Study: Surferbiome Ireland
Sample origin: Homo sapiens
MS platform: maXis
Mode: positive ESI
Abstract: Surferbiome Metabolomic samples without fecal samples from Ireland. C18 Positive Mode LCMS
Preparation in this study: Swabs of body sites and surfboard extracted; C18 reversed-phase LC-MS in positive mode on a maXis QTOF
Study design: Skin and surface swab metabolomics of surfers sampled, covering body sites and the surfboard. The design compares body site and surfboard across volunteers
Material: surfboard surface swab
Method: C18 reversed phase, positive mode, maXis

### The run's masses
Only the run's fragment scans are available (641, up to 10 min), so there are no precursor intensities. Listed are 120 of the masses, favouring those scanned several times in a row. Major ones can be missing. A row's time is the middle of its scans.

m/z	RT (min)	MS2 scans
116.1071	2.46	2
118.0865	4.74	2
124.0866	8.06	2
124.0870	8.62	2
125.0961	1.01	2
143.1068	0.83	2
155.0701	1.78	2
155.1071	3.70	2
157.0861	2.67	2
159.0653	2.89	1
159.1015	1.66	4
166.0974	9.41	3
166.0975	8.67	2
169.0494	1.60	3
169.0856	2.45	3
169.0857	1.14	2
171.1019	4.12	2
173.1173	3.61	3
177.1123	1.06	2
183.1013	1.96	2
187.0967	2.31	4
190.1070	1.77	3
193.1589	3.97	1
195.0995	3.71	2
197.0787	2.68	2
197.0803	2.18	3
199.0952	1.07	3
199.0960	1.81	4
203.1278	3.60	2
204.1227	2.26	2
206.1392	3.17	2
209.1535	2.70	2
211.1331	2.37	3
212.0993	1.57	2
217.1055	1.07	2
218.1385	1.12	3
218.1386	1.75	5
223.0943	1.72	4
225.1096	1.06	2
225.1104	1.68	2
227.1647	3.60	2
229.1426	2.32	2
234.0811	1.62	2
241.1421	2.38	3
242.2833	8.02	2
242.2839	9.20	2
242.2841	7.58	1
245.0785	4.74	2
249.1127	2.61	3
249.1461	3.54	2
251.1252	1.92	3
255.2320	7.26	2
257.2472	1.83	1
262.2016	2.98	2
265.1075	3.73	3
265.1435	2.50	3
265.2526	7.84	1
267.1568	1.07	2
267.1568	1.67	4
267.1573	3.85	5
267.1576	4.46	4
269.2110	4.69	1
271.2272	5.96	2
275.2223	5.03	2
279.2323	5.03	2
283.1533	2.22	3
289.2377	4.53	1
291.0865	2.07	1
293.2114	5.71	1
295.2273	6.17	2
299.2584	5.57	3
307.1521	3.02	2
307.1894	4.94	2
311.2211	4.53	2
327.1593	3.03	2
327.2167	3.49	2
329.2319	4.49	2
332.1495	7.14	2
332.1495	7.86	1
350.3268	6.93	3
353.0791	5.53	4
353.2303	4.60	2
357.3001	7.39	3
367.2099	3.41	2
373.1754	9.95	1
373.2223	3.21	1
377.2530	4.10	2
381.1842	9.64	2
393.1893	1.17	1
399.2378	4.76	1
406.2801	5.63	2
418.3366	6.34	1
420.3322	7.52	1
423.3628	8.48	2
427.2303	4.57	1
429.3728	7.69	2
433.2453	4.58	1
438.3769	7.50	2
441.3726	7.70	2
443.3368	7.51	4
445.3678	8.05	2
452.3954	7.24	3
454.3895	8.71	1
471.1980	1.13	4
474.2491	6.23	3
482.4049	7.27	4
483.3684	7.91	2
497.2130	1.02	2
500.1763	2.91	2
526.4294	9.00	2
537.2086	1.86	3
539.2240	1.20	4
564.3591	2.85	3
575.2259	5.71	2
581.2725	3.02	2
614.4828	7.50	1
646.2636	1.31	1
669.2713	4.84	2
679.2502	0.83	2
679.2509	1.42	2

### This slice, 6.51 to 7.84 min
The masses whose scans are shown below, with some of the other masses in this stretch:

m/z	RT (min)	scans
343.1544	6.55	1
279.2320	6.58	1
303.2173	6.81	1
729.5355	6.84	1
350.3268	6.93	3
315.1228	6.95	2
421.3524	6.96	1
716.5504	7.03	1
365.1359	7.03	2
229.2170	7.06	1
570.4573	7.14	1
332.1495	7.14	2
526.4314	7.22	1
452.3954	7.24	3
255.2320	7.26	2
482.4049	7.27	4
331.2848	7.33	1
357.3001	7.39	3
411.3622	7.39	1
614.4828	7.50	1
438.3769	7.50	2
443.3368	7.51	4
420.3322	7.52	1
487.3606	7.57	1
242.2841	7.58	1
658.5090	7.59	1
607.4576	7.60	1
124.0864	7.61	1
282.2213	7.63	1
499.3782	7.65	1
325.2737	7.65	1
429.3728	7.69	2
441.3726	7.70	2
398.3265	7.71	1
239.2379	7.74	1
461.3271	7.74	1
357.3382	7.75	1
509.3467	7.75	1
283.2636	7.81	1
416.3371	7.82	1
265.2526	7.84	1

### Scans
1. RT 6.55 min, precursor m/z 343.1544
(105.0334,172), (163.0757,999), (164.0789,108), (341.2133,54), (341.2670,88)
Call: Tentatively Di(propylene glycol) dibenzoate, CC(COCC(C)OC(=O)c1ccccc1)OC(=O)c1ccccc1 or a related isomer (C20H22O5, [M+H]+). A better scan would help confirm this.
Peaks: 163.0757 C10H11O2+ | 105.0334 C7H5O+
Chance of each structure for C20H22O5 [M+H]+: Di(propylene glycol) dibenzoate, CC(COCC(C)OC(=O)c1ccccc1)OC(=O)c1ccccc1, p=0.39 | 3-(3-benzoyloxypropoxy)propyl benzoate, O=C(OCCCOCCCOC(=O)c1ccccc1)c1ccccc1, p=0.07 | 2-(2-benzoyloxypropoxy)propyl benzoate, CC(COC(=O)c1ccccc1)OCC(C)OC(=O)c1ccccc1, p=0.07 | not listed, p=0.47

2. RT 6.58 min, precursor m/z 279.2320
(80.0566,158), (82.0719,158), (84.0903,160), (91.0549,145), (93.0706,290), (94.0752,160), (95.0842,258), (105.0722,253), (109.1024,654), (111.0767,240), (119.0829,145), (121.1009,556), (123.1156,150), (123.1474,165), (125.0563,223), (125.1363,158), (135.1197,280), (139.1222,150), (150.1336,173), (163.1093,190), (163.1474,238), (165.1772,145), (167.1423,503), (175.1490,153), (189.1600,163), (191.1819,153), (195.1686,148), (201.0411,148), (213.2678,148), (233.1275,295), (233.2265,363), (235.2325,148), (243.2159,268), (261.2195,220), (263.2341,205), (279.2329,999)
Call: The ion is C18H31O2+.

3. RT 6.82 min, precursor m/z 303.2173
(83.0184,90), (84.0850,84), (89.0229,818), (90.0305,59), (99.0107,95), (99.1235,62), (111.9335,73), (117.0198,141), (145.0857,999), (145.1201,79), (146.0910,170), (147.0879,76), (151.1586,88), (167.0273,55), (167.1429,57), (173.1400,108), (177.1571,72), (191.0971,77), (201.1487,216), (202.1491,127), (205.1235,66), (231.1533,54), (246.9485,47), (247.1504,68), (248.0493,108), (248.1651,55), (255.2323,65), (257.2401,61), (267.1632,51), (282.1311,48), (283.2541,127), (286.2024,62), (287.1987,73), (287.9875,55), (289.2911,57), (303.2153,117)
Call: Tentative composition C16H31O5+.
Peaks: 303.2153 C16H31O5+ (precursor) | 205.1235 C13H17O2+ | 201.1487 C11H21O3+ | 167.1429 C11H19O+ | 145.0857 C7H13O3+ | 89.0229 C3H5O3+
Chance of each structure for C16H30O5 [M+H]+: dihexyl 2-hydroxybutanedioate, CCCCCCOC(=O)CC(O)C(=O)OCCCCCC, p=0.15 | dibutyl 2-butoxybutanedioate, CCCCOC(=O)CC(OCCCC)C(=O)OCCCC, p=0.06 | hexyl 2-(2-hexoxy-2-oxoethoxy)acetate, CCCCCCOC(=O)COCC(=O)OCCCCCC, p=0.06 | butyl 2-(2-octan-4-yloxy-2-oxoethoxy)acetate, CCCCOC(=O)COCC(=O)OC(CCC)CCCC, p=0.03 | not listed, p=0.70

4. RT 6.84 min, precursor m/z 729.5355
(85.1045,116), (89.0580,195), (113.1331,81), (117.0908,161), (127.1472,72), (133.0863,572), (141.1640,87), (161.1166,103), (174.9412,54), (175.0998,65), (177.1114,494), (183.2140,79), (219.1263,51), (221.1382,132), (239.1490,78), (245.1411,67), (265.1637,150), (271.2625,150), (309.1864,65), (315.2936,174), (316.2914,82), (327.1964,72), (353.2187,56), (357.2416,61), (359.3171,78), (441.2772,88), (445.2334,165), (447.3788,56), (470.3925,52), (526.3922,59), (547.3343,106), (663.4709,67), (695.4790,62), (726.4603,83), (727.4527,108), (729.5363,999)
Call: Tentative composition C37H77O13+.
Peaks: 729.5363 C37H77O13+ (precursor) | 663.4709 C35H67O11+ | 547.3343 C24H51O13+ | 359.3171 C21H43O4+ | 357.2416 C23H33O3+ | 353.2187 C16H33O8+ | 327.1964 C21H27O3+ | 309.1864 C21H25O2+ | 271.2625 C17H35O2+ | 265.1637 C12H25O6+ | 239.1490 C10H23O6+ | 221.1382 C10H21O5+ | 177.1114 C8H17O4+ | 161.1166 C8H17O3+ | 141.1640 C10H21+ | 133.0863 C6H13O3+ | 127.1472 C9H19+ | 117.0908 C6H13O2+ | 113.1331 C8H17+
Chance of each structure for C37H76O13 [M+H]+: CCCCCCCCCCCCCOCCOCCOCCOCCOCCOCCOCCOCCOCCOCCOCCOCCO, p=0.19 | not listed, p=0.81

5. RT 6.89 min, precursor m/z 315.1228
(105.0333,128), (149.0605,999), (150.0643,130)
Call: Likely formula C18H18O5 ([M+H]+, ion C18H19O5+). A better scan would help confirm this.
Peaks: 149.0605 C9H9O2+ | 105.0333 C7H5O+
Chance of each structure for C18H18O5 [M+H]+: Diethylene glycol dibenzoate, O=C(OCCOCCOC(=O)c1ccccc1)c1ccccc1, p=0.28 | not listed, p=0.72

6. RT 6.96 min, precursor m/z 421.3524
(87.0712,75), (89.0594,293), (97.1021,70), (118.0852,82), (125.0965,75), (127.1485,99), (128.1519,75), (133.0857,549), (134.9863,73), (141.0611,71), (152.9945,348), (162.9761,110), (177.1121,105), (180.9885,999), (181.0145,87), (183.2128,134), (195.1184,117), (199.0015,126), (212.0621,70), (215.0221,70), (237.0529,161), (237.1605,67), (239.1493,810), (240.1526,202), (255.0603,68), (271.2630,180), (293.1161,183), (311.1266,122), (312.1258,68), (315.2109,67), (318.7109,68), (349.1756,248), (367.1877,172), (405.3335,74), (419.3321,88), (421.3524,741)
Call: Likely formula C23H48O6 ([M+H]+, ion C23H49O6+).

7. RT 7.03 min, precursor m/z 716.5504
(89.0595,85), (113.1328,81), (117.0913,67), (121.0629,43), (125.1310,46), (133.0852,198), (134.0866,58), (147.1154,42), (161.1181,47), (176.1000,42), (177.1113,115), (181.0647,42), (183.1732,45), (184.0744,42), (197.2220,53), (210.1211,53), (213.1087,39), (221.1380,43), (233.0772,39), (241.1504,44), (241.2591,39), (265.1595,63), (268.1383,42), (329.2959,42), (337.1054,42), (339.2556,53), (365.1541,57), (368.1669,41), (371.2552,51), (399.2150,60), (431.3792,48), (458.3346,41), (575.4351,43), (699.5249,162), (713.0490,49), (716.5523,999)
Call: Tentative composition C36H78NO12+. The call may need more than this one scan.

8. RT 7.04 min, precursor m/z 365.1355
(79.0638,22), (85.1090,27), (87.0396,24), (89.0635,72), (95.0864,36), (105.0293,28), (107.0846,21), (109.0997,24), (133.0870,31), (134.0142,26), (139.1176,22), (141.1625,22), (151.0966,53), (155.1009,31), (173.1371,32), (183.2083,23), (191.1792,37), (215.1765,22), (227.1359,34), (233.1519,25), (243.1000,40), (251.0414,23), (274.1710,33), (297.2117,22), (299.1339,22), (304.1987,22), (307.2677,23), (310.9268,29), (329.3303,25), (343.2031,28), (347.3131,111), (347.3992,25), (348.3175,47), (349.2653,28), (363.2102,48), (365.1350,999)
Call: Tentative composition C20H22NaO5+. Another ion of the same compound would help confirm this.

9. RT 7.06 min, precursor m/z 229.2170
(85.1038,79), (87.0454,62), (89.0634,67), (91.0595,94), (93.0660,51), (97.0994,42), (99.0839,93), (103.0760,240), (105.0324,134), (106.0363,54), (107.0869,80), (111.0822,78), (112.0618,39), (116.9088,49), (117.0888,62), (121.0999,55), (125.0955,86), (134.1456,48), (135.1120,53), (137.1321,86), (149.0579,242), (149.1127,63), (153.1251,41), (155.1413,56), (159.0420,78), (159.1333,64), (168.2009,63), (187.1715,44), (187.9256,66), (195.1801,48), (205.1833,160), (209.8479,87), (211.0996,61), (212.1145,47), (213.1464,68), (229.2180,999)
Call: Small ions: 103.0760 C5H11O2+. No formula scored well. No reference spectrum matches.

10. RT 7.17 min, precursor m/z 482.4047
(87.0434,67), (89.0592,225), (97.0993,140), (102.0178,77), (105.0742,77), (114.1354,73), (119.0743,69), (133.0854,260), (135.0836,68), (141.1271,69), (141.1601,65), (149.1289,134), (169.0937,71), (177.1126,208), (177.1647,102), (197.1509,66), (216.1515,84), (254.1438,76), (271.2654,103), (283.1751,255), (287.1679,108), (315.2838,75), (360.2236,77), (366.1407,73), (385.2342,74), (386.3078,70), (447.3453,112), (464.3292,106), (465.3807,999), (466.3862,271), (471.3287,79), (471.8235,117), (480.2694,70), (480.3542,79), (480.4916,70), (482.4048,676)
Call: Small ions: 102.0178 C3H4NO3+, 89.0592 C4H9O2+, 87.0434 C4H7O2+. Commonly read as 89.0592 (polyethylene glycol unit), though other structures fit. No formula scored well. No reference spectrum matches.

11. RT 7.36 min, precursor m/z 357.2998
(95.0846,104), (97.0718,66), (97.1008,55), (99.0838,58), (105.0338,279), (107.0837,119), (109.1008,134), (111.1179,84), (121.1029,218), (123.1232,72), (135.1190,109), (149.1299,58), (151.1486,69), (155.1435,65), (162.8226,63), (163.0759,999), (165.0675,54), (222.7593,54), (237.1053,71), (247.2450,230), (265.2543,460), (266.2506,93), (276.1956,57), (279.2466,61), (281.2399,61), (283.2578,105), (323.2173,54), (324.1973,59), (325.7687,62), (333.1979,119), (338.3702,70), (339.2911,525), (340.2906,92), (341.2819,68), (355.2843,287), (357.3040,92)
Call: The ion is C21H41O4+.

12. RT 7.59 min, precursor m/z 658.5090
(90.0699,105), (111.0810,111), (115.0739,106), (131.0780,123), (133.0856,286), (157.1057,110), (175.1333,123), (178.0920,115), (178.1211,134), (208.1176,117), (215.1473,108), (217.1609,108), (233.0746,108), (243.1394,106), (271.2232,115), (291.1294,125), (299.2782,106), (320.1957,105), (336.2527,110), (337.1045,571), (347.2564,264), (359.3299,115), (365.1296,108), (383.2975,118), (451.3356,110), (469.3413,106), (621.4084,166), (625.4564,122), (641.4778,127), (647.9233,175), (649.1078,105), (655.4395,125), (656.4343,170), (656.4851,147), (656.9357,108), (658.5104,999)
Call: Tentative composition C33H72NO11+. The call may need more than this one scan.

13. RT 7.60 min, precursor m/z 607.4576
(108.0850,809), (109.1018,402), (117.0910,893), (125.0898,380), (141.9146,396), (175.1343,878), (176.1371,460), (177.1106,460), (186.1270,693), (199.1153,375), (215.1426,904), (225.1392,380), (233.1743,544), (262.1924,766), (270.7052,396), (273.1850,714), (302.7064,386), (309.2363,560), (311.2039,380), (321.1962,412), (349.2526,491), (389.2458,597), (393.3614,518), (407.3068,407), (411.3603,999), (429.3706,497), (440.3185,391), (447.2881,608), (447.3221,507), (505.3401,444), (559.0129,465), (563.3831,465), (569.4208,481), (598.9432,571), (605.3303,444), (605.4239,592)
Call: Tentative composition C36H63O7+. Much of the strong signal is not assigned to this ion.

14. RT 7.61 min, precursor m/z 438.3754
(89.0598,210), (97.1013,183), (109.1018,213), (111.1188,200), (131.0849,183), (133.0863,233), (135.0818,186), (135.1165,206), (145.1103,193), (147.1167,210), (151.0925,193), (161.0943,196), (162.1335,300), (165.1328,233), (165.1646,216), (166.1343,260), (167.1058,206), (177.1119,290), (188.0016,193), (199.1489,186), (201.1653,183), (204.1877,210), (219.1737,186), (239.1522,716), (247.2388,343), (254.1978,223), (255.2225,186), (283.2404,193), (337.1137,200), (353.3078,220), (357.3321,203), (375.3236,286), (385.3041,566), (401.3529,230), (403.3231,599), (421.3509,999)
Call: Small ions: 165.1646 C12H21+, 147.1167 C11H15+, 135.1165 C10H15+, 133.0863 C6H13O3+, 131.0849 C10H11+, 109.1018 C8H13+, 97.1013 C7H13+, 89.0598 C4H9O2+. Commonly read as 133.0863 (polyethylene glycol unit), 89.0598 (polyethylene glycol unit), though other structures fit. No formula scored well. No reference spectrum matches.

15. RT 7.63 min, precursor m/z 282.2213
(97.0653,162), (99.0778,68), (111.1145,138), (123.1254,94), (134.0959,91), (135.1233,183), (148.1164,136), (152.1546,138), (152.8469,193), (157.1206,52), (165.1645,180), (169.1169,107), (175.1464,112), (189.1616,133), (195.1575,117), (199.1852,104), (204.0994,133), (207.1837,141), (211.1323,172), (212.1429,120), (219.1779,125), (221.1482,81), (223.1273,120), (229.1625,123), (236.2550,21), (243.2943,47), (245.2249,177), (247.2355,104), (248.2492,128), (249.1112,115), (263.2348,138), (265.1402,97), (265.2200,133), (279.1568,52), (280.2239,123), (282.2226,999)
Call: Tentative composition C20H28N+. A better scan would help confirm this. Much of the strong signal is not assigned to this ion.

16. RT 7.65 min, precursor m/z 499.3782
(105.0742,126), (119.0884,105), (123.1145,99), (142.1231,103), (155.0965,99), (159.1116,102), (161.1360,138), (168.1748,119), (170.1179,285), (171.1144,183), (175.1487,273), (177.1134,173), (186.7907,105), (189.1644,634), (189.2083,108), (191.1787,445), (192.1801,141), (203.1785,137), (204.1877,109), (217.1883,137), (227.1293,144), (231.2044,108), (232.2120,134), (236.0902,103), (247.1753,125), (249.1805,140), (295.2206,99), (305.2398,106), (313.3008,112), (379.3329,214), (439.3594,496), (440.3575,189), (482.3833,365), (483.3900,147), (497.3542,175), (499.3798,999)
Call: Tentative composition C32H51O4+.

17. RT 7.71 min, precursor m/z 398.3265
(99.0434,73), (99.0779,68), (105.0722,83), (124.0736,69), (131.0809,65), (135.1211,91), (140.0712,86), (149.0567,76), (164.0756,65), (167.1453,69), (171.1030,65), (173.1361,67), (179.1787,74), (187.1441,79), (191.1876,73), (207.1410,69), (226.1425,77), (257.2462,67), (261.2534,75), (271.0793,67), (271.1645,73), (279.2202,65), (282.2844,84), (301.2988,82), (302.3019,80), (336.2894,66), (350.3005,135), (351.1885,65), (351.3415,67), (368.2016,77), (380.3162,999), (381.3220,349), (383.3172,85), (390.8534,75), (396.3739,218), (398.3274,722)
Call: Tentative composition C23H44NO4+.
Peaks: 398.3274 C23H44NO4+ (precursor) | 380.3162 C23H42NO3+ (H2O lost) | 336.2894 C21H38NO2+ (C2H6O2 lost) | 257.2462 C16H33O2+ | 226.1425 C12H20NO3+ | 179.1787 C13H23+ | 140.0712 C7H10NO2+ | 99.0434 C5H7O2+

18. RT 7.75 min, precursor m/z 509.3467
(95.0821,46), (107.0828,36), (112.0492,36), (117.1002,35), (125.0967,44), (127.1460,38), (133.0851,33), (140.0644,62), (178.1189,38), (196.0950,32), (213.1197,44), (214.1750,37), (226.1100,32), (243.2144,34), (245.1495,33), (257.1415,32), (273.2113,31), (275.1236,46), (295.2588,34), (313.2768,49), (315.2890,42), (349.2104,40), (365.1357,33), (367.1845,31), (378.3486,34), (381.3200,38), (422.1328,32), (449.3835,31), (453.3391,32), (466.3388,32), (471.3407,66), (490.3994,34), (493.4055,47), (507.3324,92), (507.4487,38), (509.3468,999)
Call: Tentative composition C27H50NaO7+. Another ion of the same compound would help confirm this.

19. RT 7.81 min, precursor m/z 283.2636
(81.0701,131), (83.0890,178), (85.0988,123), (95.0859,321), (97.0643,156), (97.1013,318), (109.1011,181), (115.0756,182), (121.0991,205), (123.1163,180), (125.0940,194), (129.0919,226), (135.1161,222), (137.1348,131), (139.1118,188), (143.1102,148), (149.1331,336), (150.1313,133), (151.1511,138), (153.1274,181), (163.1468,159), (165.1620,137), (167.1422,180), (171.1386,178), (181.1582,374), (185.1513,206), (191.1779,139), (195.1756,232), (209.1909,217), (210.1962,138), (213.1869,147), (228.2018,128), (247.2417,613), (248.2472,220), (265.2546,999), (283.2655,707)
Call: Mass differences fit 2 H2O to 247.2417. Small ions: 171.1386 C10H19O2+, 129.0919 C7H13O2+, 123.1163 C9H15+, 115.0756 C6H11O2+, 109.1011 C8H13+, 97.1013 C7H13+, 95.0859 C7H11+, 81.0701 C6H9+. No formula scored well. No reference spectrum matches.

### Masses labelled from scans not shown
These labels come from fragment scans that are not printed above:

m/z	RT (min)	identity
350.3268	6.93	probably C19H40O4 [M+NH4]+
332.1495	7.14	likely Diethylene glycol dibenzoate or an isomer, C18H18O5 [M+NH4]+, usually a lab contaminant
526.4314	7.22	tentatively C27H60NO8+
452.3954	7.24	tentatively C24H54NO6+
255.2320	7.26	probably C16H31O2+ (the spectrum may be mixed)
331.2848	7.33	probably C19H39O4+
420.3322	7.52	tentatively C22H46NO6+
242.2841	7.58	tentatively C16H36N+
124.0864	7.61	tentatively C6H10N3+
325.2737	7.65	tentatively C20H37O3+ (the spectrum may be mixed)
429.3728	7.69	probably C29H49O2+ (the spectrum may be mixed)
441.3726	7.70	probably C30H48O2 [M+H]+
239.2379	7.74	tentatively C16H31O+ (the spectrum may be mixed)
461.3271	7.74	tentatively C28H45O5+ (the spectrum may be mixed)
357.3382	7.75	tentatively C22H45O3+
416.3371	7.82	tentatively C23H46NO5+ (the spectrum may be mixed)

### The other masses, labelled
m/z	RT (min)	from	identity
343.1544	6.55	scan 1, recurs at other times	tentatively Di(propylene glycol) dibenzoate or an isomer, C20H22O5 [M+H]+, usually a lab contaminant (perhaps background, or a peak's tail)
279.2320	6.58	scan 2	probably C18H31O2+
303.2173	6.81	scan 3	tentatively C16H31O5+
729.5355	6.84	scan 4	tentatively C37H77O13+
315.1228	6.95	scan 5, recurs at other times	probably C18H18O5 [M+H]+ (perhaps background, or a peak's tail)
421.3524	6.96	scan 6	probably C23H48O6 [M+H]+
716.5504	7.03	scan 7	tentatively C36H78NO12+
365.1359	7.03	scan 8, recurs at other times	tentatively C20H22NaO5+ (perhaps background, or a peak's tail)
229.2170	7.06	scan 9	no label
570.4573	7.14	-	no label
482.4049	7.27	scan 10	no label
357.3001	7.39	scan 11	probably C21H41O4+
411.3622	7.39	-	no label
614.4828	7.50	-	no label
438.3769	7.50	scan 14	no label
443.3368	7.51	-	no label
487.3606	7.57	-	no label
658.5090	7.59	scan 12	tentatively C33H72NO11+
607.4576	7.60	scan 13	tentatively C36H63O7+ (the spectrum may be mixed)
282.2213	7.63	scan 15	tentatively C20H28N+ (the spectrum may be mixed)
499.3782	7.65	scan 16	tentatively C32H51O4+
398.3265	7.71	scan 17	tentatively C23H44NO4+
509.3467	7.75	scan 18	tentatively C27H50NaO7+
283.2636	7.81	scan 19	no label
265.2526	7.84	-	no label